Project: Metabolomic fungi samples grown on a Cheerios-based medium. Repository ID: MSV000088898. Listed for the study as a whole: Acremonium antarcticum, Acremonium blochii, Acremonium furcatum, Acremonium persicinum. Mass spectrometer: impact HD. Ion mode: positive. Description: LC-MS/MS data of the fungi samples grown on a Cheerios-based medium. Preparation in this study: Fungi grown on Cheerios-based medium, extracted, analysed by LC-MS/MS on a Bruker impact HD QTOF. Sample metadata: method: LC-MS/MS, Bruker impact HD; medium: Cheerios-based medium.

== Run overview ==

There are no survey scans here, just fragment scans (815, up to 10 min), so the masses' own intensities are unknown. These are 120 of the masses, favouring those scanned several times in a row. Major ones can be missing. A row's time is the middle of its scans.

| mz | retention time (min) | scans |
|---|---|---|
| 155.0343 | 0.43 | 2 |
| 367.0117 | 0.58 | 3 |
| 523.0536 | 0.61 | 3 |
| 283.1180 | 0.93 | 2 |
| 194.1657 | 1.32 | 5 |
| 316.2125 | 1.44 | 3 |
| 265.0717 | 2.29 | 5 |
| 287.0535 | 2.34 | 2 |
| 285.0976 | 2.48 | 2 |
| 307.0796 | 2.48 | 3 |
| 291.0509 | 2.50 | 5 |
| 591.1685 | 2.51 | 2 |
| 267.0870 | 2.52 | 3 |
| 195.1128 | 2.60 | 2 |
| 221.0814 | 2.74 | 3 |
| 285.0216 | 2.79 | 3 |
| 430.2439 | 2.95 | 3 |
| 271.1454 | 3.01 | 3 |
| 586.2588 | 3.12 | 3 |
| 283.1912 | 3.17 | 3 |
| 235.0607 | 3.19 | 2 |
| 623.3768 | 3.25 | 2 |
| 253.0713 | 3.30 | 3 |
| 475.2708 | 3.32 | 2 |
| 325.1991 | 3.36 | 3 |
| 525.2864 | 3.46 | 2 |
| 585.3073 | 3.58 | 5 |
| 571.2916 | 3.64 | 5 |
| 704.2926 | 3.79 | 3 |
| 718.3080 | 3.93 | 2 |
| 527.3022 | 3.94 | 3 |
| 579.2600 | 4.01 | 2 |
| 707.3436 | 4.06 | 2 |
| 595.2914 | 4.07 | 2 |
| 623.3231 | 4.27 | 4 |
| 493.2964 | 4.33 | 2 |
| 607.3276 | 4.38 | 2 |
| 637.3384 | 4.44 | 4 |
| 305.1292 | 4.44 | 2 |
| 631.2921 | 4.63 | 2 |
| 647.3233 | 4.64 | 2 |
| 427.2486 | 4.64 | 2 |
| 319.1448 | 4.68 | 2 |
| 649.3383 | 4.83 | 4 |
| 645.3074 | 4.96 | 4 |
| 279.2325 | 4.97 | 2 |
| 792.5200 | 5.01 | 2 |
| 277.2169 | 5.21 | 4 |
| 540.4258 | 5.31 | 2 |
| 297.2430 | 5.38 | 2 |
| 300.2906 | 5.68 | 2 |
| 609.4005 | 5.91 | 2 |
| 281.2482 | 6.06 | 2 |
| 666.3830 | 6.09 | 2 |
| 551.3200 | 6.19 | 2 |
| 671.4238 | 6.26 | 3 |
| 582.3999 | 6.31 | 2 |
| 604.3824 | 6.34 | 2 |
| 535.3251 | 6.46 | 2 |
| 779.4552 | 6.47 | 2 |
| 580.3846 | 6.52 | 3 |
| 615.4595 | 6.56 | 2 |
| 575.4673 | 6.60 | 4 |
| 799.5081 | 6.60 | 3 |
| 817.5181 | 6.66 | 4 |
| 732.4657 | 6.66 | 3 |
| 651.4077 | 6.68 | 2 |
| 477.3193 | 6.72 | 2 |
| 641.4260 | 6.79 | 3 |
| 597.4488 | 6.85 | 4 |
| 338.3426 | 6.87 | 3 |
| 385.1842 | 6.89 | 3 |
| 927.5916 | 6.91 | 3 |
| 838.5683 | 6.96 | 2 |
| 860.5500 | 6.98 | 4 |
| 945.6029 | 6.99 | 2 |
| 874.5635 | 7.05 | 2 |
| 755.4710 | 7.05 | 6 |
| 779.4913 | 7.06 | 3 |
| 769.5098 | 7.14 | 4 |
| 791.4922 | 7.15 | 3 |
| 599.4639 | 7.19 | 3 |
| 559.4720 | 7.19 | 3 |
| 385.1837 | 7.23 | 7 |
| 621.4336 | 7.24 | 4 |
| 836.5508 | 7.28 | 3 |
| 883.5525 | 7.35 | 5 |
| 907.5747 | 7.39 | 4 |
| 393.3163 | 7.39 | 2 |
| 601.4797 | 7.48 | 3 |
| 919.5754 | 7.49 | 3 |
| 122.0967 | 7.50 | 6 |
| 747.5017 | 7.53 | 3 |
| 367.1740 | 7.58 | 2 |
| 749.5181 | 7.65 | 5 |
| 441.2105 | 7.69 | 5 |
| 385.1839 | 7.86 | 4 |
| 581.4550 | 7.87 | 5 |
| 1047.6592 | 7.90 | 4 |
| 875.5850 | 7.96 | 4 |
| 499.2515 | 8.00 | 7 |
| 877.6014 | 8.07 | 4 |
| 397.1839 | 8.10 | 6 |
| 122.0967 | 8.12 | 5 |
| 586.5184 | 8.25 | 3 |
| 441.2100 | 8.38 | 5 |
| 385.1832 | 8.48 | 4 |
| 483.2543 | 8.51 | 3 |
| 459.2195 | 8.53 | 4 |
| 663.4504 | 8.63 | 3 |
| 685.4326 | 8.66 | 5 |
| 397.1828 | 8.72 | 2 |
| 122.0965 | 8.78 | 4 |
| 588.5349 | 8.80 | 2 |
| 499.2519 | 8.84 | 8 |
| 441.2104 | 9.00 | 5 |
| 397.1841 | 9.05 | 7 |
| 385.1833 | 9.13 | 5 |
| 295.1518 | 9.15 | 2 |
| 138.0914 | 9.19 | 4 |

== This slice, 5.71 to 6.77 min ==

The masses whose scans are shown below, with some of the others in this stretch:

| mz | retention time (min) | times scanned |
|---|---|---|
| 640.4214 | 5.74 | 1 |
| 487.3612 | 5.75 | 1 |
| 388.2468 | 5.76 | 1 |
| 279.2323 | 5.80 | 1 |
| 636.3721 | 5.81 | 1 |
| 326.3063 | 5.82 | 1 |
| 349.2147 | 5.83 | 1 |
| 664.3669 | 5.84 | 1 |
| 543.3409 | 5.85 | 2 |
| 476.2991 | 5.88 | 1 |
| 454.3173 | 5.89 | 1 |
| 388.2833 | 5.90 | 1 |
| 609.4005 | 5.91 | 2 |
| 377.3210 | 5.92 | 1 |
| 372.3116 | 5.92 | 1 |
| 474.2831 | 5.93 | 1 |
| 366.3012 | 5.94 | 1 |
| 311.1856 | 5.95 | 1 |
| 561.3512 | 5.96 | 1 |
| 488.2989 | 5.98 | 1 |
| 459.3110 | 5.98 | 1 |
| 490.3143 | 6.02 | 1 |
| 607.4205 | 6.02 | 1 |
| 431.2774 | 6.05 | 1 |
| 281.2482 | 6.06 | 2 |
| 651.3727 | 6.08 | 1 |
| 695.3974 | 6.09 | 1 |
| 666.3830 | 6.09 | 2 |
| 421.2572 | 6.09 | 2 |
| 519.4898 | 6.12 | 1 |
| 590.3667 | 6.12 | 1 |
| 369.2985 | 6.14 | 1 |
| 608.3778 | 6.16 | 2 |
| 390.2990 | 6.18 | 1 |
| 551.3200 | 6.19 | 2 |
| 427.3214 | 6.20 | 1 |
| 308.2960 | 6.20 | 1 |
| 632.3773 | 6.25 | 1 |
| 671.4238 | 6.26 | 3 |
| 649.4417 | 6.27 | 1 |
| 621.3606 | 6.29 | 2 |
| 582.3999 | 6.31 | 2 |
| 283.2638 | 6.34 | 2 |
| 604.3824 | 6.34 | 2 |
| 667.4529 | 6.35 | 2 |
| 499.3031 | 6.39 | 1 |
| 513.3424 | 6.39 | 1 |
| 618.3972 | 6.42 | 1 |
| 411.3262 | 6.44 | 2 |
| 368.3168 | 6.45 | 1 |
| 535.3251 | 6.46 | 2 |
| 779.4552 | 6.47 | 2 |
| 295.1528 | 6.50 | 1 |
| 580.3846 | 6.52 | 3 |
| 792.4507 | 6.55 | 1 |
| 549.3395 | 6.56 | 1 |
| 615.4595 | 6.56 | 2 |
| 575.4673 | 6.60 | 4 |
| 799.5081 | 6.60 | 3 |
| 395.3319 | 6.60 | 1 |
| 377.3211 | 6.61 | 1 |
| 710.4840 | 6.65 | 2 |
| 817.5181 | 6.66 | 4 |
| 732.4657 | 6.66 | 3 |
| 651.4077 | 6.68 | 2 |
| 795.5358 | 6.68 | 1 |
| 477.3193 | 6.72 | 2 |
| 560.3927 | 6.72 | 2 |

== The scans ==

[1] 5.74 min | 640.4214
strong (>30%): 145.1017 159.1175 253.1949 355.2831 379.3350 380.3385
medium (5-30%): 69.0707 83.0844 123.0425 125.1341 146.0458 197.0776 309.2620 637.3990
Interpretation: By mass alone: 159.1175 C12H15+, 145.1017 C11H13+.

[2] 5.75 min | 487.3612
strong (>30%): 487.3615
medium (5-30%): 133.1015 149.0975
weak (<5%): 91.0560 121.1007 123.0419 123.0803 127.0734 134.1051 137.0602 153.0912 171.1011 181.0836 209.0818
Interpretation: By mass alone: 137.0602 C8H9O2+, 133.1015 C10H13+, 123.0803 C8H11O+.

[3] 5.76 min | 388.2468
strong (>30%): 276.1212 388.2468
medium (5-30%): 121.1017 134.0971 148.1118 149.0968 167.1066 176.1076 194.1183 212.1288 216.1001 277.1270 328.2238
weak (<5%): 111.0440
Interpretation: Ion formula C21H35NNaO4+; adduct and structure open. Another ion of the same compound would help confirm this. Confidence 0.92.
Fragment ions: m/z 388.2468 precursor | m/z 276.1212 C13H19NNaO4+ | m/z 216.1001 C11H15NNaO2+ | m/z 212.1288 C11H18NO3+ | m/z 194.1183 C11H16NO2+ | m/z 176.1076 C11H14NO+ | m/z 167.1066 C10H15O2+ | m/z 149.0968 C10H13O+ | m/z 148.1118 C10H14N+ | m/z 134.0971 C9H12N+ | m/z 121.1017 C9H13+ | m/z 111.0440 C6H7O2+

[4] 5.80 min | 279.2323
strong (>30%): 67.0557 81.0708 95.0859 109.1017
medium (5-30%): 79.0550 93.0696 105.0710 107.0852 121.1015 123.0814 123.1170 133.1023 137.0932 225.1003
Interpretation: Probably FA 18:3, C18H30O2, as [M+H]+. Confidence 0.80.
Fragment ions: m/z 133.1023 C10H13+ | m/z 123.1170 C9H15+ | m/z 123.0814 C8H11O+ | m/z 121.1015 C9H13+ | m/z 109.1017 C8H13+ | m/z 107.0852 C8H11+ | m/z 105.0710 C8H9+ | m/z 95.0859 C7H11+ | m/z 93.0696 C7H9+ | m/z 81.0708 C6H9+ | m/z 79.0550 C6H7+

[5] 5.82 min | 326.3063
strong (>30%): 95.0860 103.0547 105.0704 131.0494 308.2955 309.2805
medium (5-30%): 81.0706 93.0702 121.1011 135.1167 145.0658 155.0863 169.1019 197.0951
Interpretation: Ion formula C20H40NO2+; adduct and structure open. Confidence 0.95.
Fragment ions: m/z 309.2805 C20H37O2+ (loss of NH3) | m/z 308.2955 C20H38NO+ (loss of H2O) | m/z 135.1167 C10H15+ | m/z 121.1011 C9H13+ | m/z 105.0704 C8H9+ | m/z 103.0547 C8H7+ | m/z 95.0860 C7H11+ | m/z 93.0702 C7H9+ | m/z 81.0706 C6H9+

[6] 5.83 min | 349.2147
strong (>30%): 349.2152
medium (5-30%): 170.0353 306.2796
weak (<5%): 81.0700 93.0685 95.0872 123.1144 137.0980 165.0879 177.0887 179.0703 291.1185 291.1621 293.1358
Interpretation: By mass alone: 81.0700 C6H9+.

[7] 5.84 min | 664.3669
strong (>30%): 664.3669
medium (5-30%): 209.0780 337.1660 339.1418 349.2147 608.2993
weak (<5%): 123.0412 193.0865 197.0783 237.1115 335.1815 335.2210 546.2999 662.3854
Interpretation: Not annotated.

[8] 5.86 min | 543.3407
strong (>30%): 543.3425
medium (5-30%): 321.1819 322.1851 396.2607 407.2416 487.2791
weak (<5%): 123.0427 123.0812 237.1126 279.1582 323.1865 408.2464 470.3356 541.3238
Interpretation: Precursor loses C4H8 to 487.2791. By mass alone: 123.0812 C8H11O+.

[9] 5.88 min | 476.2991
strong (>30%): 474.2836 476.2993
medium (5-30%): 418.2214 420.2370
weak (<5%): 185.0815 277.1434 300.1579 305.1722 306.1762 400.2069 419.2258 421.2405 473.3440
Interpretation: Tentative composition C25H43NNaO6+. A better scan would help confirm this.

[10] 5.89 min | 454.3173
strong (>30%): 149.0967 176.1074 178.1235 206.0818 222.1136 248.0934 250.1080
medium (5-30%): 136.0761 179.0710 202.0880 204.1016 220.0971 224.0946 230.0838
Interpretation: Tentative composition C25H44NO6+. Another ion of the same compound would help confirm this. Confidence 0.70.
Fragment ions: m/z 248.0934 C13H14NO4+ | m/z 222.1136 C12H16NO3+ | m/z 220.0971 C12H14NO3+ | m/z 206.0818 C11H12NO3+ | m/z 204.1016 C12H14NO2+ | m/z 179.0710 C10H11O3+ | m/z 178.1235 C11H16NO+ | m/z 176.1074 C11H14NO+ | m/z 149.0967 C10H13O+ | m/z 136.0761 C8H10NO+

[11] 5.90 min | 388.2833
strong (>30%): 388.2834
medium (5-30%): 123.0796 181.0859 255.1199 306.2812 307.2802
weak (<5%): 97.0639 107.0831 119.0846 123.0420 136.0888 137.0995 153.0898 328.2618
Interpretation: Tentative composition C22H39NNaO3+.

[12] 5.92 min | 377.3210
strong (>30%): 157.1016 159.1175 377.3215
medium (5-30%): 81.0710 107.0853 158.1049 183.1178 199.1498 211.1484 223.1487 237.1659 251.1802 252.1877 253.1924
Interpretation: Tentative composition C28H41+. Confidence 0.75.
Fragment ions: m/z 377.3215 precursor | m/z 252.1877 C19H24+• | m/z 251.1802 C19H23+ | m/z 223.1487 C17H19+ | m/z 211.1484 C16H19+ | m/z 183.1178 C14H15+ | m/z 159.1175 C12H15+ | m/z 157.1016 C12H13+ | m/z 107.0853 C8H11+ | m/z 81.0710 C6H9+

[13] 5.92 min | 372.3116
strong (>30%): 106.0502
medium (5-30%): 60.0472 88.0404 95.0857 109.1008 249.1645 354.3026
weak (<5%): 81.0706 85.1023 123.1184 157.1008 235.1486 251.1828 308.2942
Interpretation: Ion formula C21H42NO4+; adduct and structure open. A better scan would help confirm this. Confidence 0.98.
Fragment ions: m/z 157.1008 C12H13+ | m/z 109.1008 C8H13+ | m/z 106.0502 C3H8NO3+ | m/z 95.0857 C7H11+ | m/z 88.0404 C3H6NO2+ | m/z 85.1023 C6H13+

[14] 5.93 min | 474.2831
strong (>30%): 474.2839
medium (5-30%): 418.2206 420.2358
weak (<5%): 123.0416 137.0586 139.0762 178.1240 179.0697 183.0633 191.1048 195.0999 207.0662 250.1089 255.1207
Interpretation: Precursor loses C4H8 to 418.2206. By mass alone: 139.0762 C8H11O2+.

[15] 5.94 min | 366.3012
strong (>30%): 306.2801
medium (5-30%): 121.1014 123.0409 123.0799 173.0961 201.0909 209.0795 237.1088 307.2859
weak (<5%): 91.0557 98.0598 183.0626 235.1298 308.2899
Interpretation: Ion formula C22H40NO3+; adduct and structure open. A better scan would help confirm this. Confidence 0.92.
Fragment ions: m/z 306.2801 C20H36NO+ (loss of C2H4O2) | m/z 173.0961 C12H13O+ | m/z 123.0799 C8H11O+ | m/z 121.1014 C9H13+

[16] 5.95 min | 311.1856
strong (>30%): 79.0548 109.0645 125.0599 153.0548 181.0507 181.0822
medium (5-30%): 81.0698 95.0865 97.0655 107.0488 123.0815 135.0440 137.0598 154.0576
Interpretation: C17H27O5+; most likely C17H26O5 as [M+H]+. No structure assigned. Confidence 0.82.
Fragment ions: m/z 181.0507 C9H9O4+ | m/z 153.0548 C8H9O3+ | m/z 137.0598 C8H9O2+ | m/z 135.0440 C8H7O2+ | m/z 125.0599 C7H9O2+ | m/z 123.0815 C8H11O+ | m/z 109.0645 C7H9O+ | m/z 107.0488 C7H7O+ | m/z 97.0655 C6H9O+ | m/z 95.0865 C7H11+ | m/z 81.0698 C6H9+ | m/z 79.0548 C6H7+
Chance of each structure for C17H26O5 [M+H]+: CC(C)COC(=O)C1=C(C(=O)OCC(C)C)C2(C)CCC1O2: 0.10 | dibutyl 3-oxatricyclo[3.2.1.02,4]octane-6,7-dicarboxylate, CCCCOC(=O)C1C2CC(C3OC23)C1C(=O)OCCCC: 0.05 | none of these: 0.85

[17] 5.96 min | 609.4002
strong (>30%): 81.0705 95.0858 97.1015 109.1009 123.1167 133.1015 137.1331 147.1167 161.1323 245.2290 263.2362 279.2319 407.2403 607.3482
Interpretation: Tentative composition C34H57O9+. A better scan would help confirm this. Confidence 0.83.
Fragment ions: m/z 279.2319 C18H31O2+ | m/z 161.1323 C12H17+ | m/z 147.1167 C11H15+ | m/z 137.1331 C10H17+ | m/z 133.1015 C10H13+ | m/z 123.1167 C9H15+ | m/z 109.1009 C8H13+ | m/z 97.1015 C7H13+ | m/z 95.0858 C7H11+ | m/z 81.0705 C6H9+

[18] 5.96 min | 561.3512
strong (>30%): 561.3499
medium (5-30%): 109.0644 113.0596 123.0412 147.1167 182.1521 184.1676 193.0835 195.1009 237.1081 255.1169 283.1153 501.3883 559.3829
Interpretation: By mass alone: 113.0596 C6H9O2+.

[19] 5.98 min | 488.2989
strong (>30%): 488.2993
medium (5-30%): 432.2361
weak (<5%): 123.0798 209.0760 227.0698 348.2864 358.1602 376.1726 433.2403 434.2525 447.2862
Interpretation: Tentative composition C26H43NNaO6+. A better scan would help confirm this. Confidence 0.84.
Fragment ions: m/z 488.2993 precursor | m/z 434.2525 C22H37NNaO6+ (loss of C4H6) | m/z 432.2361 C22H35NNaO6+ (loss of C4H8)

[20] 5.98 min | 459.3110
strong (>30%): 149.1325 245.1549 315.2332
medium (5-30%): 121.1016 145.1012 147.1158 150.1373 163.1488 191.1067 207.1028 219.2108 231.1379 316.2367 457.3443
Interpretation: C28H43O5+; most likely C28H42O5 as [M+H]+. No structure assigned. Confidence 0.82.
Fragment ions: m/z 315.2332 C21H31O2+ | m/z 245.1549 C16H21O2+ | m/z 231.1379 C15H19O2+ | m/z 219.2108 C16H27+ | m/z 207.1028 C12H15O3+ | m/z 191.1067 C12H15O2+ | m/z 163.1488 C12H19+ | m/z 149.1325 C11H17+ | m/z 145.1012 C11H13+ | m/z 121.1016 C9H13+
Chance of each structure for C28H42O5 [M+H]+: Chaxine B, CC(C)C(C)C=CC(C)C1CCC2C(=CC(=O)OC3(C)CCC(O)CC3=O)C(=O)CCC21C: 0.19 | none of these: 0.81

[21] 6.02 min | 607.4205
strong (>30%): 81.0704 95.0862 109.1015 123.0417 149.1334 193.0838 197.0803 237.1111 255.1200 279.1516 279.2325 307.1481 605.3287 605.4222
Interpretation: Tentative composition C35H59O8+. A better scan would help confirm this.

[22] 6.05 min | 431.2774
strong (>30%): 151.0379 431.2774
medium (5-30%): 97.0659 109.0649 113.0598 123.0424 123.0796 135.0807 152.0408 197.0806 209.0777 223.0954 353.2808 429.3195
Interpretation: By mass alone: 135.0807 C9H11O+, 113.0598 C6H9O2+, 109.0649 C7H9O+.

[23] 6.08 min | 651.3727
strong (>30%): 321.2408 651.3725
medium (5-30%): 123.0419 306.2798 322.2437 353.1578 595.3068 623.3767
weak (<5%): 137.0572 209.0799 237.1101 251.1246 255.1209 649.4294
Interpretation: Precursor loses CO to 623.3767.

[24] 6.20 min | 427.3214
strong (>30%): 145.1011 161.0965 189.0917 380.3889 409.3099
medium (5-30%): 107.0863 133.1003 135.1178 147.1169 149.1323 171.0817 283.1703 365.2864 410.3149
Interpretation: Ion formula C28H43O3+; adduct and structure open. Confidence 1.00. Likely class: Steroids and steroid derivatives.
Fragment ions: m/z 409.3099 C28H41O2+ (loss of H2O) | m/z 283.1703 C19H23O2+ | m/z 189.0917 C12H13O2+ | m/z 171.0817 C12H11O+ | m/z 161.0965 C11H13O+ | m/z 149.1323 C11H17+ | m/z 147.1169 C11H15+ | m/z 145.1011 C11H13+ | m/z 135.1178 C10H15+ | m/z 107.0863 C8H11+

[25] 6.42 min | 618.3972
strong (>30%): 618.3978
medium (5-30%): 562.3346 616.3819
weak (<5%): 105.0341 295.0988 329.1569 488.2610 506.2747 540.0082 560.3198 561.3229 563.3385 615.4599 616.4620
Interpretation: Candidate ion formulas, none certain: C30H56N3O10+ 0.27. Precursor loses C4H8 to 562.3346.

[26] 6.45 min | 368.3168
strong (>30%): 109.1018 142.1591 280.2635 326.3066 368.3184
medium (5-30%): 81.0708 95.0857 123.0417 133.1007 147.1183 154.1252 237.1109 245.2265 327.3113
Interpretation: Ion formula C22H42NO3+; adduct and structure open. Confidence 0.91.
Fragment ions: m/z 368.3184 precursor | m/z 326.3066 C20H40NO2+ (loss of C2H2O) | m/z 280.2635 C18H34NO+ (loss of C4H8O2) | m/z 142.1591 C9H20N+ | m/z 133.1007 C10H13+ | m/z 109.1018 C8H13+ | m/z 95.0857 C7H11+ | m/z 81.0708 C6H9+

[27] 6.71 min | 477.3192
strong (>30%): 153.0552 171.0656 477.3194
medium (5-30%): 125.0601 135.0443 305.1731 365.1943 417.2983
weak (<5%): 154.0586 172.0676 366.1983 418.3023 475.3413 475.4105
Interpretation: C26H46NaO6+; most likely C26H46O6 as [M+Na]+. No structure assigned. Confidence 0.90.
Fragment ions: m/z 477.3194 precursor | m/z 417.2983 C24H42NaO4+ (loss of C2H4O2) | m/z 365.1943 C18H30NaO6+ | m/z 305.1731 C16H26NaO4+ | m/z 171.0656 C8H11O4+ | m/z 153.0552 C8H9O3+ | m/z 135.0443 C8H7O2+ | m/z 125.0601 C7H9O2+
Chance of each structure for C26H46O6 [M+Na]+: CCCCC(CC)COC(=O)C1CCC(OC(C)=O)CC1C(=O)OCC(CC)CCCC (in silico): 0.06 | CCCCC(CC)COC(=O)C1CC(OC(C)=O)CC(C(=O)OCC(CC)CCCC)C1 (in silico): 0.04 | none of these: 0.90

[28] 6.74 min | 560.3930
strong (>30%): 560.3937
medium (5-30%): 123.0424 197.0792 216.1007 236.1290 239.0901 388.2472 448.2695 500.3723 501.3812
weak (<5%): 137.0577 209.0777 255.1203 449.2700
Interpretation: Tentative composition C31H55NNaO6+. A better scan would help confirm this. Confidence 0.72.
Fragment ions: m/z 560.3937 precursor | m/z 500.3723 C29H51NNaO4+ (loss of C2H4O2) | m/z 448.2695 C23H39NNaO6+ | m/z 388.2472 C21H35NNaO4+ | m/z 255.1203 C11H20NaO5+ | m/z 239.0901 C10H16NaO5+ | m/z 236.1290 C13H18NO3+ | m/z 216.1007 C11H15NNaO2+ | m/z 197.0792 C8H14NaO4+ | m/z 137.0577 C6H10NaO2+

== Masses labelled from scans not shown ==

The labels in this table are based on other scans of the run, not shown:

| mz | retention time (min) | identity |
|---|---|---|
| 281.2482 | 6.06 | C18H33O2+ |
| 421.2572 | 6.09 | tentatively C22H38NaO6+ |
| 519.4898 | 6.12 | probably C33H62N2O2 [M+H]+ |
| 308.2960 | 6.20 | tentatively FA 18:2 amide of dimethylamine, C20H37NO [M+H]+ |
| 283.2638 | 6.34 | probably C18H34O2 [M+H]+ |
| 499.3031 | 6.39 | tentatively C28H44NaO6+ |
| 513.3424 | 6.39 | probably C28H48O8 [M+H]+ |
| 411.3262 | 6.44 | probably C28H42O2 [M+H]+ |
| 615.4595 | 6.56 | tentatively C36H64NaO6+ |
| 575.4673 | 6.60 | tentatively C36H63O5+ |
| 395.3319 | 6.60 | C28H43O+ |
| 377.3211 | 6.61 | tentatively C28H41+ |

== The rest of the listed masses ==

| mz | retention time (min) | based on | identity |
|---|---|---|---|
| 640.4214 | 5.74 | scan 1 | unknown |
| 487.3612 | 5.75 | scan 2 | unknown |
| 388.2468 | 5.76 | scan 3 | probably C21H35NNaO4+ |
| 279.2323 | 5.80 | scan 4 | likely FA 18:3, C18H30O2 [M+H]+ |
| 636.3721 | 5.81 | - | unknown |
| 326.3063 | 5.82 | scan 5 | C20H40NO2+ |
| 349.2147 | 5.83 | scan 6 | unknown |
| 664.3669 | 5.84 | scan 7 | unknown |
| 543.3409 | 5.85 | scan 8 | unknown |
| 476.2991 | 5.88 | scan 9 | tentatively C25H43NNaO6+ |
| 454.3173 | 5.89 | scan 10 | tentatively C25H44NO6+ |
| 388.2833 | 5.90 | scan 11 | tentatively C22H39NNaO3+ |
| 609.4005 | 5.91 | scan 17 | tentatively C34H57O9+ |
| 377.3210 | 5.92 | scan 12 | tentatively C28H41+ |
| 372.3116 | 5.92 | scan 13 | probably C21H42NO4+ |
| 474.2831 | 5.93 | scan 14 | unknown |
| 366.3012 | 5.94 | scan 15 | probably C22H40NO3+ |
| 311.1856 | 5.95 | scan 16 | probably C17H26O5 [M+H]+ |
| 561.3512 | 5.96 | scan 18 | unknown |
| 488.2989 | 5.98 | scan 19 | tentatively C26H43NNaO6+ |
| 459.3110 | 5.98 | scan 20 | probably C28H42O5 [M+H]+ |
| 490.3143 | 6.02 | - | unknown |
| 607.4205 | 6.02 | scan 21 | tentatively C35H59O8+ |
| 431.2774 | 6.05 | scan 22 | unknown |
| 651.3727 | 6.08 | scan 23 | unknown |
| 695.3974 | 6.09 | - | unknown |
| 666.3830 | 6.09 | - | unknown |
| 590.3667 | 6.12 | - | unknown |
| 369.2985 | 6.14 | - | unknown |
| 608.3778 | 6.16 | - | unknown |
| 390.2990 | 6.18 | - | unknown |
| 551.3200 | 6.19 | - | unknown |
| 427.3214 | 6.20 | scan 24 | C28H43O3+ |
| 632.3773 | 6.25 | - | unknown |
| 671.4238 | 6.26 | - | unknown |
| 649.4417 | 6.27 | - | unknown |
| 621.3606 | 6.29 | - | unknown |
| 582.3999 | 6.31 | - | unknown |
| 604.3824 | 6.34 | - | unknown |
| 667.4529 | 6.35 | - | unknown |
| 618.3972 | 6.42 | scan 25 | unknown |
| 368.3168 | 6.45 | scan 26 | C22H42NO3+ |
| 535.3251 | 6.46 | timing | probably [M+Na]+ of the molecule that gives 513.3424 (C28H48O8) |
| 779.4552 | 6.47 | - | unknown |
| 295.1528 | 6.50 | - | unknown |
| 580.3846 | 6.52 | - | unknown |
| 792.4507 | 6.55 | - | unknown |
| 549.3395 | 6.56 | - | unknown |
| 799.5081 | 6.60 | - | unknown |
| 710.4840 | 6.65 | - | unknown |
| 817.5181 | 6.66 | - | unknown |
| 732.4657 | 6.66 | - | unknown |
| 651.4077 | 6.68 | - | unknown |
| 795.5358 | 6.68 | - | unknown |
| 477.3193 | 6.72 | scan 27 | probably C26H46O6 [M+Na]+ |
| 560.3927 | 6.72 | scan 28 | tentatively C31H55NNaO6+ |

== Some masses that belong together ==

- At 6.39 min, 2 masses probably come from one molecule, C28H48O8: 513.3424 [M+H]+ and 535.3251 [M+Na]+.